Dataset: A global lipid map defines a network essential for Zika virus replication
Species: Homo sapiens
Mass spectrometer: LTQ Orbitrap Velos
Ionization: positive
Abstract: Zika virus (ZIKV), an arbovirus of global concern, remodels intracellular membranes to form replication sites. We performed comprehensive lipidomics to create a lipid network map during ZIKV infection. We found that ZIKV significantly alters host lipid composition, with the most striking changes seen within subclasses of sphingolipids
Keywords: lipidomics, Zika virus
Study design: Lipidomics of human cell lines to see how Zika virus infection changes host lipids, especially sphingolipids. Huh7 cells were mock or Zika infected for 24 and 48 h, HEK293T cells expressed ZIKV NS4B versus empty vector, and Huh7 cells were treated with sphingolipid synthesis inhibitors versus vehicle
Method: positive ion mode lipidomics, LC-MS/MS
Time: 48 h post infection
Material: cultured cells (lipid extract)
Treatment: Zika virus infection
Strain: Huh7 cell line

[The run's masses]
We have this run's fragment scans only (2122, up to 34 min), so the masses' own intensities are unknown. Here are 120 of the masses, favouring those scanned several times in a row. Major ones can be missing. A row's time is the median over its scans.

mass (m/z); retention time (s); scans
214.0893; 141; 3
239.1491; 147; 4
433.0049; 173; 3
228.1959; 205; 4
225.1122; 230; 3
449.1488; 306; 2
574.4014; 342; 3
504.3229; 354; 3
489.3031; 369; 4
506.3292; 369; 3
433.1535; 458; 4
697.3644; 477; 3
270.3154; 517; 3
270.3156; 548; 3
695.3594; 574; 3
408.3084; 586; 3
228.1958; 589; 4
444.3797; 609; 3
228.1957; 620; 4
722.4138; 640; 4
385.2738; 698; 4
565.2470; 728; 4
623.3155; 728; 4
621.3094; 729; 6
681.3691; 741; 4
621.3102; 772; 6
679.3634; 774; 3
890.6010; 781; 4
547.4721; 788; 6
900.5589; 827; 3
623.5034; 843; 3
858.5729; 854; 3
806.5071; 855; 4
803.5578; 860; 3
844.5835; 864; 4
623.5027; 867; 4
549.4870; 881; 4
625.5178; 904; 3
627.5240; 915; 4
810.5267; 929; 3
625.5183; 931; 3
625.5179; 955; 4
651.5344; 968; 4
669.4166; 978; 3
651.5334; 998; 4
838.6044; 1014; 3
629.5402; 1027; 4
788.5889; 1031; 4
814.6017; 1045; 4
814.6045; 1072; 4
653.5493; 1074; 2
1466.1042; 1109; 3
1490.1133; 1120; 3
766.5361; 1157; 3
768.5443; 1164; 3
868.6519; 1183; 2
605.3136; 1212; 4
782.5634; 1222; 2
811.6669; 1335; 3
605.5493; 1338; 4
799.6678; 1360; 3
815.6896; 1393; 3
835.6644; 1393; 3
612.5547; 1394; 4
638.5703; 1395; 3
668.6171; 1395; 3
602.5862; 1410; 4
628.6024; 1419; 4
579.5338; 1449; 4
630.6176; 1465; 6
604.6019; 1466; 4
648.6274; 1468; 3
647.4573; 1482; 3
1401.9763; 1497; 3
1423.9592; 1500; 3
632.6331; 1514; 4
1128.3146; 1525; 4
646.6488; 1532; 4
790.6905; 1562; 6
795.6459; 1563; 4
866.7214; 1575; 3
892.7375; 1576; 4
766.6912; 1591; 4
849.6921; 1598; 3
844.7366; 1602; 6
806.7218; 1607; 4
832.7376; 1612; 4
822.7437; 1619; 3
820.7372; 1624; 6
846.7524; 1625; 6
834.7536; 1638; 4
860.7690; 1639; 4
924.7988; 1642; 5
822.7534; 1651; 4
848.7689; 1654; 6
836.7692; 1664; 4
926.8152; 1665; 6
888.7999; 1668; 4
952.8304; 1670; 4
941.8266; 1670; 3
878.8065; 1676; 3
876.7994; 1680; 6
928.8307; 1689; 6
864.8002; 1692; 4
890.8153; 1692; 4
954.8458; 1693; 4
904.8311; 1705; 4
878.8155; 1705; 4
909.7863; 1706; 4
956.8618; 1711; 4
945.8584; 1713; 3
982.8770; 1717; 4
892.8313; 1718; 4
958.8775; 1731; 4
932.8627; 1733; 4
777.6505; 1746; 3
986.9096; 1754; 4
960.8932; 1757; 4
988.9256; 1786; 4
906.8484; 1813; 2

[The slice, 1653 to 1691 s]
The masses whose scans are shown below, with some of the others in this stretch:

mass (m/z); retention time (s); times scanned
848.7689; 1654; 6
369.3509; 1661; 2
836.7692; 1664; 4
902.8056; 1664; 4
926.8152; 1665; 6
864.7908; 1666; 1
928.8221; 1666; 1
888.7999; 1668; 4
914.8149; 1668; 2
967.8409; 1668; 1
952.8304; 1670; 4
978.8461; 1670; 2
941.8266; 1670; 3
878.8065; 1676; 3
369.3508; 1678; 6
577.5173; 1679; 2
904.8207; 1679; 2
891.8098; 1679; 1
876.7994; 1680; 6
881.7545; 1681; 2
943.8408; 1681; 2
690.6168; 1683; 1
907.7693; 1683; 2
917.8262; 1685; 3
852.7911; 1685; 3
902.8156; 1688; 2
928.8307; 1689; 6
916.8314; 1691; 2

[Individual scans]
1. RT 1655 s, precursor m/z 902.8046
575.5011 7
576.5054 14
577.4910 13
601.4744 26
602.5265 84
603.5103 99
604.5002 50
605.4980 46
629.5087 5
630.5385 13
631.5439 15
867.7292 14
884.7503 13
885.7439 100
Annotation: The ion is C57H106NO6+. What was isolated is the M+2 isotope of that ion.

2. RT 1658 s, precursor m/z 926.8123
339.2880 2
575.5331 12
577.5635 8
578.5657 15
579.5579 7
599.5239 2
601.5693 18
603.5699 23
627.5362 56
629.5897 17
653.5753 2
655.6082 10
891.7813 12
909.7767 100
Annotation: Best ion formula, uncertain: C59H108NO6+. A better scan would help confirm this.

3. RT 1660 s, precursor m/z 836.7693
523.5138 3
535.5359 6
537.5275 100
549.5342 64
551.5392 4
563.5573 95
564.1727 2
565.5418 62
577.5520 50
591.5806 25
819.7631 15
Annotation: The ion is C52H102NO6+. A better scan would help confirm this.

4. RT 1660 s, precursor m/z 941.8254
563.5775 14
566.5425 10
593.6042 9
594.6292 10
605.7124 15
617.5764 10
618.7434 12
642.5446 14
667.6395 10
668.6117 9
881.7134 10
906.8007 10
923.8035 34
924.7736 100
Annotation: Best ion formula, uncertain: C59H109N2O6+. This ion alone may not settle the call.

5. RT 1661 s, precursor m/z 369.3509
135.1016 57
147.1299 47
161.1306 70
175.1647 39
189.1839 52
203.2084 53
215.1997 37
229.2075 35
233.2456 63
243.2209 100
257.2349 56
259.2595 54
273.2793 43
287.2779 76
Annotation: The ion is C27H45+. A better scan would help confirm this. Some main peaks are unassigned, so the spectrum may be mixed.

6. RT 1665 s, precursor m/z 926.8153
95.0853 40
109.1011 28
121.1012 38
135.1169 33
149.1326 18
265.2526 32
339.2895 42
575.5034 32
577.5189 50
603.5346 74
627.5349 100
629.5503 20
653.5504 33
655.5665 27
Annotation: [M+NH4]+ of TG 56:5, C59H104O6 (rule-based lipid annotation). Only the total of carbons and double bonds is known.
Assigned peaks:
  95.0853 = C7H11+
  109.1011 = C8H13+
  121.1012 = C9H13+
  135.1169 = C10H15+
  149.1326 = C11H17+
  265.2526 = C18H33O+
  339.2895 = C21H39O3+
  575.5034 = C37H67O4+
  577.5189 = C37H69O4+
  603.5346 = C39H71O4+
  627.5349 = C41H71O4+
  629.5503 = C41H73O4+
  653.5504 = C43H73O4+
  655.5665 = C43H75O4+

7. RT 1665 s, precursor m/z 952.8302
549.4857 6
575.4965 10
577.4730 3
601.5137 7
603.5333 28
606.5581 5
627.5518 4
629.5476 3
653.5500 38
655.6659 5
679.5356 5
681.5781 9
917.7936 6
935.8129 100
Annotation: Lipid: TG 58:6 (C61H106O6, [M+NH4]+).
Assigned peaks:
  549.4857 = C35H65O4+
  603.5333 = C39H71O4+
  653.5500 = C43H73O4+
  917.7936 = C61H105O5+ loss of H2O + NH3

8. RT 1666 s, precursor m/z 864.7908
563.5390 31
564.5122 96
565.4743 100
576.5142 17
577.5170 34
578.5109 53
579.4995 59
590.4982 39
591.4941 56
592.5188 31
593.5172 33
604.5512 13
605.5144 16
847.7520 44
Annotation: Best ion formula, uncertain: C54H104NO6+. What was isolated is the M+2 isotope of that ion.

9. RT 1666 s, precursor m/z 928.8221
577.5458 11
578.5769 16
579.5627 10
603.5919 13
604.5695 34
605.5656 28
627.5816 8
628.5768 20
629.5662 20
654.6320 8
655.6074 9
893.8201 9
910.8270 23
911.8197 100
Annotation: Best ion formula, uncertain: C59H108NO6+. What was isolated is the M+2 isotope of that ion.

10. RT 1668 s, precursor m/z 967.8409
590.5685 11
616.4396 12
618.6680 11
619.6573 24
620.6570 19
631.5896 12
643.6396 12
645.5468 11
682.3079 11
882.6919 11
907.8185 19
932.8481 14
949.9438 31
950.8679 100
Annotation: The ion is C61H111N2O6+. This ion alone may not settle the call.

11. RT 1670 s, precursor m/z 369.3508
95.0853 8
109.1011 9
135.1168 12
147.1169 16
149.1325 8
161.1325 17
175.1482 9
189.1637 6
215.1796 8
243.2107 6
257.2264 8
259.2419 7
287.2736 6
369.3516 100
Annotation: The ion is C27H45+. Class: Steroids and steroid derivatives.
Assigned peaks:
  95.0853 = C7H11+
  109.1011 = C8H13+
  135.1168 = C10H15+
  147.1169 = C11H15+
  149.1325 = C11H17+
  161.1325 = C12H17+
  175.1482 = C13H19+
  189.1637 = C14H21+
  215.1796 = C16H23+
  243.2107 = C18H27+
  257.2264 = C19H29+
  259.2419 = C19H31+
  287.2736 = C21H35+ loss of C6H10
  369.3516 = C27H45+ precursor

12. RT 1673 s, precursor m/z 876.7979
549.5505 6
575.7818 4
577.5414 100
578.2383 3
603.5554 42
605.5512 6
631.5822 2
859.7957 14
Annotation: The ion is C55H106NO6+. Class: Glycerolipids. A better scan would help confirm this.
Assigned peaks:
  603.5554 = C36H75O6+
  605.5512 = C39H73O4+
  859.7957 = C55H105NO5+•

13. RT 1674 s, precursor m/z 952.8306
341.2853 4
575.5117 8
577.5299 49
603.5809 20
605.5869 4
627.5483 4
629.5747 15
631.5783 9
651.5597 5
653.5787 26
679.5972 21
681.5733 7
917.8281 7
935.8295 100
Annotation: Best ion formula, uncertain: C61H110NO6+.

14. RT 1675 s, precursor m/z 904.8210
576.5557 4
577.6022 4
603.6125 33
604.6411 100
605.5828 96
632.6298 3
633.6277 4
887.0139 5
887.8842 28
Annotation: Best ion formula, uncertain: C57H108NO6+. What was isolated is the M+2 isotope of that ion.

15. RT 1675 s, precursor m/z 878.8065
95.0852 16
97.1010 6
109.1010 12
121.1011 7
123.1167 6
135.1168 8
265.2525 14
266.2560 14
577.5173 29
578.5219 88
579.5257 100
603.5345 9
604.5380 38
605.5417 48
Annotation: Best ion formula, uncertain: C55H106NO6+. What was isolated is the M+2 isotope of that ion.

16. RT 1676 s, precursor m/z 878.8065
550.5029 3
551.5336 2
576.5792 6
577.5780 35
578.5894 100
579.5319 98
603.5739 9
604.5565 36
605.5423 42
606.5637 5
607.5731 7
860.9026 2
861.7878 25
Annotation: Best ion formula, uncertain: C55H106NO6+. What was isolated is the M+2 isotope of that ion.

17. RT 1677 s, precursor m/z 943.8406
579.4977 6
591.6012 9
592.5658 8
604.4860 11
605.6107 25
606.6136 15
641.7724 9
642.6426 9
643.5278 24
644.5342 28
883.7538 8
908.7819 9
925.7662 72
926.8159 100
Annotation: Best ion formula, uncertain: C59H111N2O6+. This ion alone may not settle the call.
Assigned peaks:
  579.4977 = C36H67O5+
  592.5658 = C38H74NO3+
  643.5278 = C41H71O5+
  926.8159 = C59H108NO6+ loss of NH3

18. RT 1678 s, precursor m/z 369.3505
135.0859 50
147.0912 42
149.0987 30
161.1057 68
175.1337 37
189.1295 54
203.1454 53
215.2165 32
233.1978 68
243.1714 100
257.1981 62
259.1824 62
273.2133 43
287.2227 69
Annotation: The ion is C27H45+. A better scan would help confirm this. Some main peaks are unassigned, so the spectrum may be mixed.

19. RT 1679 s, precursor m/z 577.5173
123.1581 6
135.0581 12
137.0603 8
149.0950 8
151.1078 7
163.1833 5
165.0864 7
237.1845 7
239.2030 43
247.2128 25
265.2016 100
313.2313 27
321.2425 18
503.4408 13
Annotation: The ion is C37H69O4+. A better scan would help confirm this.

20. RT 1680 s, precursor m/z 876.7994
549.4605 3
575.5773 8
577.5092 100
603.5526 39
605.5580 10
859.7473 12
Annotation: The ion is C55H106NO6+. A better scan would help confirm this.

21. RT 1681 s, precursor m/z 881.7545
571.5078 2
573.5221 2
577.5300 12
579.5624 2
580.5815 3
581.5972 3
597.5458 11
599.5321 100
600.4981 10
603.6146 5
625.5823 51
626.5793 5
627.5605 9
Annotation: The ion is C55H102NaO6+. A better scan would help confirm this.

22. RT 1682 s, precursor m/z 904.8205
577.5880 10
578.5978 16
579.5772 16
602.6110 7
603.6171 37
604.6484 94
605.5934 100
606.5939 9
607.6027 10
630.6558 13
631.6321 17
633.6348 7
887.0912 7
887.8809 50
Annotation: Best ion formula, uncertain: C57H108NO6+. What was isolated is the M+2 isotope of that ion.

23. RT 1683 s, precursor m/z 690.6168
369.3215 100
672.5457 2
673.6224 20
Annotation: Best ion formula, uncertain: C47H80NO2+. Some main peaks are unassigned, so the spectrum may be mixed.

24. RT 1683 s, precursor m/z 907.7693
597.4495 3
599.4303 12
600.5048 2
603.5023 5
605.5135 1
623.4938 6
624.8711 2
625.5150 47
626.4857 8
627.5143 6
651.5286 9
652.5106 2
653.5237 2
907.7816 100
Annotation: Best ion formula, uncertain: C57H104NaO6+.
Assigned peaks:
  597.4495 = C36H62NaO5+
  599.4303 = C35H60NaO6+
  625.5150 = C39H70NaO4+
  626.4857 = C38H67NaO5+•
  907.7816 = C57H104NaO6+ precursor

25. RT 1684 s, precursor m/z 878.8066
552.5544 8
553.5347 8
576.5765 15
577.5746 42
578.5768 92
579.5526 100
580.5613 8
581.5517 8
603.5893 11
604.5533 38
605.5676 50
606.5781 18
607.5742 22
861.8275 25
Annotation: The ion is C55H106NO6+. What was isolated is the M+2 isotope of that ion.

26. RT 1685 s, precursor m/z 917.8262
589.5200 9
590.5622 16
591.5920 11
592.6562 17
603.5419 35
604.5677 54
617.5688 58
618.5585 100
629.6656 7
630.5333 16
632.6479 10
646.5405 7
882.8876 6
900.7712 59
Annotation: Best ion formula, uncertain: C57H109N2O6+. This ion alone may not settle the call.
Assigned peaks:
  589.5200 = C38H69O4+
  604.5677 = C39H74NO3+
  617.5688 = C37H77O6+
  618.5585 = C40H74O4+•
  630.5333 = C39H70N2O4+•
  646.5405 = C40H72NO5+

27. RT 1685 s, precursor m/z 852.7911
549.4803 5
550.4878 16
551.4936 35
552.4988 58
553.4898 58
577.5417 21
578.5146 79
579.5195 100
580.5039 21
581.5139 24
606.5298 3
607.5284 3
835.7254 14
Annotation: Best ion formula, uncertain: C53H104NO6+. What was isolated is the M+2 isotope of that ion.

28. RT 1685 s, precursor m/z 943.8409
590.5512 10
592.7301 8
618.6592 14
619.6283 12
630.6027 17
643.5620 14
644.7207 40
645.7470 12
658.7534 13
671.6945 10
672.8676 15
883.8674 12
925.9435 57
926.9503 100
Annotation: Best ion formula, uncertain: C59H111N2O6+. This ion alone may not settle the call.

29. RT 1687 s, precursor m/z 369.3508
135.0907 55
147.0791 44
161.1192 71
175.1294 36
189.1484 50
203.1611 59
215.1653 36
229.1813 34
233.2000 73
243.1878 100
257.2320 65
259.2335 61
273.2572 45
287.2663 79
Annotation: Best ion formula, uncertain: C27H45+. A better scan would help confirm this. Some main peaks are unassigned, so the spectrum may be mixed.

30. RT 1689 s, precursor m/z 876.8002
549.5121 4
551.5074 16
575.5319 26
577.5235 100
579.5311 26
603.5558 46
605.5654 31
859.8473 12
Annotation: The ion is C55H106NO6+. A better scan would help confirm this.

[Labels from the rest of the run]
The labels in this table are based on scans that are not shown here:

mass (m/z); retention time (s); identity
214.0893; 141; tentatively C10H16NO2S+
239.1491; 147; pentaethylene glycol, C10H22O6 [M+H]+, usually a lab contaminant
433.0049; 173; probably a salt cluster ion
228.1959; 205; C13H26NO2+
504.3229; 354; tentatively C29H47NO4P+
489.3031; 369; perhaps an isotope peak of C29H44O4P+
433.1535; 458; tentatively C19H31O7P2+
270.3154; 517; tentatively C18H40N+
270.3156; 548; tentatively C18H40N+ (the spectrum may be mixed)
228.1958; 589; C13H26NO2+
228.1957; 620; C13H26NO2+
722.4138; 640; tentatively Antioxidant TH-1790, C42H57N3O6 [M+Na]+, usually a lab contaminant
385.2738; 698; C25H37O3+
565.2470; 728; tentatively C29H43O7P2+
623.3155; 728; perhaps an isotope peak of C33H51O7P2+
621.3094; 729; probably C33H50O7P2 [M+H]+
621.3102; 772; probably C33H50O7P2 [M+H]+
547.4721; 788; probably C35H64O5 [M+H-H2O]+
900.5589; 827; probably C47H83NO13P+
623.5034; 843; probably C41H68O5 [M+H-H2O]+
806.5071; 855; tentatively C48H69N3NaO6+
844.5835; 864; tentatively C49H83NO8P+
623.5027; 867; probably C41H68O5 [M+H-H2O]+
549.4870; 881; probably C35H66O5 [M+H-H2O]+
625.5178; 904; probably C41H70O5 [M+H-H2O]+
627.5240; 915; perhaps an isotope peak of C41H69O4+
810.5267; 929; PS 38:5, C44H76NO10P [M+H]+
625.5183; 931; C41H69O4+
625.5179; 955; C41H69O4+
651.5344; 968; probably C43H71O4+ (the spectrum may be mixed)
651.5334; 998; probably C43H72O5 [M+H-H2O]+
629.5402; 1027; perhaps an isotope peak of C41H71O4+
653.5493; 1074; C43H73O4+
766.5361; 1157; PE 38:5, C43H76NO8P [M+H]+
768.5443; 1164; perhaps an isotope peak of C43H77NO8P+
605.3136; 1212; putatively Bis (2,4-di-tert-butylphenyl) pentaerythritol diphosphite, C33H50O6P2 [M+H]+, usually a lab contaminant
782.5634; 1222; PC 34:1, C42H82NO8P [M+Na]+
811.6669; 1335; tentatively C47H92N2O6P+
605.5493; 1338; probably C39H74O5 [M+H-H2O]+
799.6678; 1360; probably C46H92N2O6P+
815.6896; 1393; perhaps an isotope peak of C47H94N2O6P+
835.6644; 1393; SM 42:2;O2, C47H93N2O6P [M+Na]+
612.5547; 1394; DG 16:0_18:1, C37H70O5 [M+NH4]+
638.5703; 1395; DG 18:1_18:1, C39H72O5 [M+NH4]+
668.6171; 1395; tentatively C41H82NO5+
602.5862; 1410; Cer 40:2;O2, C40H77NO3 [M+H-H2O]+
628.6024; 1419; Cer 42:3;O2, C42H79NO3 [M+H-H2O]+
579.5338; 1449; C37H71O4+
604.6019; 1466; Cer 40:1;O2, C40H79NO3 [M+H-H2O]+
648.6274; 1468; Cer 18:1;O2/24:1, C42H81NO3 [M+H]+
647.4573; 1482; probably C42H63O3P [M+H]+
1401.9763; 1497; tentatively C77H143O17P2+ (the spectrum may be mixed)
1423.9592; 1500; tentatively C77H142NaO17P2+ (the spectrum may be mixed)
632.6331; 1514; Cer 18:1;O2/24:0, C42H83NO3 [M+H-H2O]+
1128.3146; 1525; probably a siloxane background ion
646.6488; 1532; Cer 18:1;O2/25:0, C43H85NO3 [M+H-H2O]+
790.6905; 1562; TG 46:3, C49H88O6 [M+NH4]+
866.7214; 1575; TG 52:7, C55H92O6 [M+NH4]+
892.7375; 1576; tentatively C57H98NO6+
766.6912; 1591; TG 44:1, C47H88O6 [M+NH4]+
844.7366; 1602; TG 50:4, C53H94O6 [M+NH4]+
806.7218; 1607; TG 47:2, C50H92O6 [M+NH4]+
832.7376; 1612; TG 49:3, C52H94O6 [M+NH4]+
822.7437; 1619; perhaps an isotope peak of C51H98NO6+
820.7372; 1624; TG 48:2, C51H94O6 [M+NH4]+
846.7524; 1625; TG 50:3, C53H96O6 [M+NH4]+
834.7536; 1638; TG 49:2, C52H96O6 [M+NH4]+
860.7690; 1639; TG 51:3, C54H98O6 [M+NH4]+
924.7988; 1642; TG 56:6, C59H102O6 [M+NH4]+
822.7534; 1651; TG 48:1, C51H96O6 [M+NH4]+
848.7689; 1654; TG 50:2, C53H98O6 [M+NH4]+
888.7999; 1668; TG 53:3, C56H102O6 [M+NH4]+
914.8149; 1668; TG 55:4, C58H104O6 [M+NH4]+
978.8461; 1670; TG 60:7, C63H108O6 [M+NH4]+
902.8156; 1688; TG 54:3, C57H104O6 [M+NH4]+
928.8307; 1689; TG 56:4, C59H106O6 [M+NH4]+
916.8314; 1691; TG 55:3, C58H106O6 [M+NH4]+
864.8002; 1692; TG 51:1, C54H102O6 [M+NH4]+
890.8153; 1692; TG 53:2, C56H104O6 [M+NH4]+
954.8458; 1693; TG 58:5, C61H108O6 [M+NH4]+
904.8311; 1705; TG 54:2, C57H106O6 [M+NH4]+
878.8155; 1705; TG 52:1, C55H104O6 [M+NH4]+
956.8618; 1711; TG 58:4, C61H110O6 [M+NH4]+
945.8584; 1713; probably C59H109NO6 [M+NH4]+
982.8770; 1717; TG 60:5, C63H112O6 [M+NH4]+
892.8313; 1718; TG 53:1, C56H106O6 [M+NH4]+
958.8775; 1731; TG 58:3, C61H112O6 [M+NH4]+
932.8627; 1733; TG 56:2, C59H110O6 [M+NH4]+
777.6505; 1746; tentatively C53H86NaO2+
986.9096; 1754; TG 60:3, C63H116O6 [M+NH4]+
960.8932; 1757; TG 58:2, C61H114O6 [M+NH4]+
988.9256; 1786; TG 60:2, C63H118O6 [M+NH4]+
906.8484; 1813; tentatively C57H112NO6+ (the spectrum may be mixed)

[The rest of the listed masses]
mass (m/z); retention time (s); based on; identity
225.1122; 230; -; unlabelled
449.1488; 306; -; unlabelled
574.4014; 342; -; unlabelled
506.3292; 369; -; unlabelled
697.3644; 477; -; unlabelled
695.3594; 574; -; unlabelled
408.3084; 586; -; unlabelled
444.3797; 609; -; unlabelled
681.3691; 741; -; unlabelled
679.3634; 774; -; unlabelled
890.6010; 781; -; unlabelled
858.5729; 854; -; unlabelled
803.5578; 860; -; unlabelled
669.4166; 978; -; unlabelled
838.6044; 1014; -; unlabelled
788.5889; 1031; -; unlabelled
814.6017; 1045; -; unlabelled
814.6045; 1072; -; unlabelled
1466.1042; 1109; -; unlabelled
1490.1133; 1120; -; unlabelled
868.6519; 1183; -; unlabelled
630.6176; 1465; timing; probably [M+H-H2O]+ of the molecule that gives 648.6274 (Cer 18:1;O2/24:1)
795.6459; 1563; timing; probably [M+Na]+ of the molecule that gives 790.6905 (TG 46:3)
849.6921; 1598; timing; probably [M+Na]+ of the molecule that gives 844.7366 (TG 50:4)
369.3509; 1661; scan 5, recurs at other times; probably C27H45+ (the spectrum may be mixed) (perhaps background, or a peak's tail)
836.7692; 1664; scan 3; probably C52H102NO6+
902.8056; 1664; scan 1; perhaps an isotope peak of C57H106NO6+
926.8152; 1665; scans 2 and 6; TG 56:5, C59H104O6 [M+NH4]+
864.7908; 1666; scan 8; perhaps an isotope peak of C54H104NO6+
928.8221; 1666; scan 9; perhaps an isotope peak of C59H108NO6+
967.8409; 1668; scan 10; probably C61H111N2O6+
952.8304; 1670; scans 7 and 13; TG 58:6, C61H106O6 [M+NH4]+
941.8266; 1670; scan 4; tentatively C59H109N2O6+
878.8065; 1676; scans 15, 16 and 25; perhaps an isotope peak of C55H106NO6+
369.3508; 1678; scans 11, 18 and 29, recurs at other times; C27H45+ (perhaps background, or a peak's tail)
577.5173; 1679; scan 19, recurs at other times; probably C37H69O4+ (perhaps background, or a peak's tail)
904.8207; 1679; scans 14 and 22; perhaps an isotope peak of C57H108NO6+
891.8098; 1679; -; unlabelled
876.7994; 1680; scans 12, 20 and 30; probably C55H106NO6+
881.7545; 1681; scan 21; probably C55H102NaO6+
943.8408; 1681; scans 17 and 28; tentatively C59H111N2O6+
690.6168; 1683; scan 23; tentatively C47H80NO2+ (the spectrum may be mixed)
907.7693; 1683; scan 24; tentatively C57H104NaO6+
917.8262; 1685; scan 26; tentatively C57H109N2O6+
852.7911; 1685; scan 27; perhaps an isotope peak of C53H104NO6+
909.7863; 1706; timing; probably [M+Na]+ of the molecule that gives 904.8311 (TG 54:2)

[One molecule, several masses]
- At 1468 s, 2 masses probably come from one molecule, Cer 18:1;O2/24:1 (C42H81NO3): 648.6274 [M+H]+ and 630.6176 [M+H-H2O]+.
- At 1562 s, 2 masses probably come from one molecule, TG 46:3 (C49H88O6): 790.6905 [M+NH4]+ and 795.6459 [M+Na]+.
- At 1602 s, 2 masses probably come from one molecule, TG 50:4 (C53H94O6): 844.7366 [M+NH4]+ and 849.6921 [M+Na]+.
- At 1705 s, 2 masses probably come from one molecule, TG 54:2 (C57H106O6): 904.8311 [M+NH4]+ and 909.7863 [M+Na]+.